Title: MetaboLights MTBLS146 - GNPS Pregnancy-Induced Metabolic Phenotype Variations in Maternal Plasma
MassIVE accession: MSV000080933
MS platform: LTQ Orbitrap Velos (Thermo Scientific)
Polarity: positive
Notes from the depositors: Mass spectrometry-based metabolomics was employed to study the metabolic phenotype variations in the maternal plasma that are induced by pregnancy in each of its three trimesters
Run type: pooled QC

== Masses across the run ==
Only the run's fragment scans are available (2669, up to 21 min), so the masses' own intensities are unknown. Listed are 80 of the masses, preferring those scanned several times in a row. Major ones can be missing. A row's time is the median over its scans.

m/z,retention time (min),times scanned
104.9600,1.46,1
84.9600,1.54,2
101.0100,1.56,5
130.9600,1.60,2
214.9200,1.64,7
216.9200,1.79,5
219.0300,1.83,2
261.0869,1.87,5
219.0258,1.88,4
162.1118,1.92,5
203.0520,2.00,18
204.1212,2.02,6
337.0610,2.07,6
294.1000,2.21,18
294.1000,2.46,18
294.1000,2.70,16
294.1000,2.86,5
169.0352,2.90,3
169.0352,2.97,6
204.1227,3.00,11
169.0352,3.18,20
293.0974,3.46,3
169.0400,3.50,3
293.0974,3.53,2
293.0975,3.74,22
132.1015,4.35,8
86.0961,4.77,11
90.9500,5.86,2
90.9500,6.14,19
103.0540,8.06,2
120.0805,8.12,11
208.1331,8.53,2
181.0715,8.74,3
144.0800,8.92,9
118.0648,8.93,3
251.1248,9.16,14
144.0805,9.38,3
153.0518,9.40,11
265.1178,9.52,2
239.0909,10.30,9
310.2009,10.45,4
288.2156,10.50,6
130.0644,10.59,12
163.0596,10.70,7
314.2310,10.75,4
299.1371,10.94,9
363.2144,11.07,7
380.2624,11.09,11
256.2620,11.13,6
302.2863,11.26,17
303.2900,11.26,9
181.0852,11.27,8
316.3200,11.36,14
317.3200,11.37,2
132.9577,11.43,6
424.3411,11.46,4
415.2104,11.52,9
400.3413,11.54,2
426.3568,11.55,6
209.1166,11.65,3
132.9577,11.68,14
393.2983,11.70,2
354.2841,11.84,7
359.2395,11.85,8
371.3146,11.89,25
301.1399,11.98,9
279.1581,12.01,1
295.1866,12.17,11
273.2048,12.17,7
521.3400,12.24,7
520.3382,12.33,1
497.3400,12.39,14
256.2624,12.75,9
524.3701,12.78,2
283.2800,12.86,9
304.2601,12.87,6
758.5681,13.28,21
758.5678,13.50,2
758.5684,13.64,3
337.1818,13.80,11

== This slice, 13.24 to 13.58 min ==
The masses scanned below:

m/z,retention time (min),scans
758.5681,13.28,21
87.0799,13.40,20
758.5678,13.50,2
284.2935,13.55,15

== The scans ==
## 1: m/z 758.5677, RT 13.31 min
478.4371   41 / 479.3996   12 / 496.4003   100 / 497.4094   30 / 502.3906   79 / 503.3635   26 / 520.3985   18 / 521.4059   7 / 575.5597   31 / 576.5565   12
A weak lead: PC 34:2, C42H80NO8P, [M+H]+. A better scan would help confirm this. Estimated probability 0.55.
Annotated peaks: 520.3985 C31H54NO5+; 497.4094 C30H58O3P+; 496.4003 C29H54NO5+; 478.4371 C27H61NO3P+

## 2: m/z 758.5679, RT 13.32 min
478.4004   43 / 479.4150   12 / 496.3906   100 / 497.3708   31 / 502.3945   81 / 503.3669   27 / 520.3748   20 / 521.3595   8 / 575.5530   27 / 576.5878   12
A weak lead: PC 34:2, C42H80NO8P, [M+H]+. A better scan would help confirm this. Estimated probability 0.55.
Annotated peaks: 575.5530 C35H76O3P+; 521.3595 C27H54O7P+; 520.3748 C27H55NO6P+; 496.3906 C29H55NO3P+; 478.4004 C26H57NO4P+

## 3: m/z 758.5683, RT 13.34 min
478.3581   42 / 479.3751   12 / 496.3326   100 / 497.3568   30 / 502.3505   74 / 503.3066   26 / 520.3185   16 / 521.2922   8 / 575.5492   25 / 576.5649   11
Best ion formula, uncertain: C42H81NO8P+. A better scan would help confirm this. Estimated probability 0.70.
Annotated peaks: 575.5492 C35H76O3P+; 502.3505 C23H53NO8P+; 497.3568 C25H54O7P+; 479.3751 C29H51O5+

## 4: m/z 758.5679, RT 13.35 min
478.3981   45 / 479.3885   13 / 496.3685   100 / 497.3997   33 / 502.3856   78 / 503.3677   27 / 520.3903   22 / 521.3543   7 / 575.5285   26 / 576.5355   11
The ion is C42H81NO8P+. A better scan would help confirm this. Estimated probability 0.93.
Annotated peaks: 576.5355 C37H70NO3+; 478.3981 C26H57NO4P+

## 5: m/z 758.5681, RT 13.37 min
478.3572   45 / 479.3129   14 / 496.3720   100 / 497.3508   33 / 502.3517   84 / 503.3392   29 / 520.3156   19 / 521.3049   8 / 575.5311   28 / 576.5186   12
The ion is C42H81NO8P+. A better scan would help confirm this. Estimated probability 0.95.
Annotated peaks: 502.3517 C23H53NO8P+; 496.3720 C25H55NO6P+; 479.3129 C24H48O7P+

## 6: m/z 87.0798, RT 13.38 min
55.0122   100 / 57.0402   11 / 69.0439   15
The ion is C5H11O+. A better scan would help confirm this. Some main peaks are unassigned, so the spectrum may be mixed.

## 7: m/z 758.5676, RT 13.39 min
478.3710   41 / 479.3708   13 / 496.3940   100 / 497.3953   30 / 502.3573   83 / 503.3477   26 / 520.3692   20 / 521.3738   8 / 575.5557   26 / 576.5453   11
A weak lead: PC 34:2, C42H80NO8P, [M+H]+. A better scan would help confirm this. Estimated probability 0.56.
Annotated peaks: 575.5557 C35H76O3P+; 503.3477 C27H52O6P+; 496.3940 C29H55NO3P+; 479.3708 C29H51O5+

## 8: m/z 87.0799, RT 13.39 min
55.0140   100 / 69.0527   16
The ion is C5H11O+. A better scan would help confirm this. Some main peaks are unassigned, so the spectrum may be mixed.

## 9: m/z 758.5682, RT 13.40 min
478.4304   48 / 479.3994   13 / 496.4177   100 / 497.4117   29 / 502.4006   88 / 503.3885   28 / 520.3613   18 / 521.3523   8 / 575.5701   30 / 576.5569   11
Best ion formula, uncertain: C42H81NO8P+. A better scan would help confirm this. Estimated probability 0.76.
Annotated peaks: 503.3885 C28H56O5P+; 502.4006 C28H57NO4P+; 497.4117 C30H58O3P+

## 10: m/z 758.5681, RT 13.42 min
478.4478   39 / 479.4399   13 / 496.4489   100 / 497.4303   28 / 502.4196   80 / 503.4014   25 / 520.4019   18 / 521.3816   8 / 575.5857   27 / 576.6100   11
Best ion formula, uncertain: C42H81NO8P+. A better scan would help confirm this.

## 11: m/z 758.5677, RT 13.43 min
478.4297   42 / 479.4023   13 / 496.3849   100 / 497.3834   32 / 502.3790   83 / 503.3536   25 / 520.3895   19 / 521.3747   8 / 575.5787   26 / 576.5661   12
Best ion formula, uncertain: C42H81NO8P+. A better scan would help confirm this. Estimated probability 0.72.
Annotated peaks: 575.5787 C39H75O2+

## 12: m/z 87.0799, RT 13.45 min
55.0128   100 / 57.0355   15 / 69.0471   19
Best ion formula, uncertain: C5H11O+. A better scan would help confirm this. Some main peaks are unassigned, so the spectrum may be mixed.

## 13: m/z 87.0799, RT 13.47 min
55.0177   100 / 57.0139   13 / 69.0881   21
Best ion formula, uncertain: C5H11O+. A better scan would help confirm this. Some main peaks are unassigned, so the spectrum may be mixed.

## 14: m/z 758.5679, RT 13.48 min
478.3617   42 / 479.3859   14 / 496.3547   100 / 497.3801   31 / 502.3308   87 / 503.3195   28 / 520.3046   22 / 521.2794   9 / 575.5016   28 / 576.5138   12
Best ion formula, uncertain: C42H81NO8P+. A better scan would help confirm this. Estimated probability 0.64.
Annotated peaks: 575.5016 C37H67O4+; 520.3046 C25H47NO8P+; 502.3308 C26H49NO6P+; 496.3547 C28H51NO4P+; 479.3859 C26H56O5P+; 478.3617 C25H53NO5P+

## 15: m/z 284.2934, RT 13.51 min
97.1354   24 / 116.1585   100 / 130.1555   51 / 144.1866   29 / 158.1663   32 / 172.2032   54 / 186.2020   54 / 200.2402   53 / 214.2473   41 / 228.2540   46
Best ion formula, uncertain: C18H38NO+. A better scan would help confirm this. Some main peaks are unassigned, so the spectrum may be mixed.

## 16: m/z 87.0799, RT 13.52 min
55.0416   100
Best ion formula, uncertain: C5H11O+. A better scan would help confirm this. Some main peaks are unassigned, so the spectrum may be mixed.

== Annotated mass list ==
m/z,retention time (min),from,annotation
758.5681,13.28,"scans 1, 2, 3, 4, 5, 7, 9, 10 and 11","tentatively PC 34:2, C42H80NO8P [M+H]+"
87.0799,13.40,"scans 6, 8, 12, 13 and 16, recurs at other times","probably C5H11O+ (the spectrum may be mixed) (perhaps background, or a peak's tail)"
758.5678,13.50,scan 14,tentatively C42H81NO8P+
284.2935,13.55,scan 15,tentatively C18H38NO+ (the spectrum may be mixed)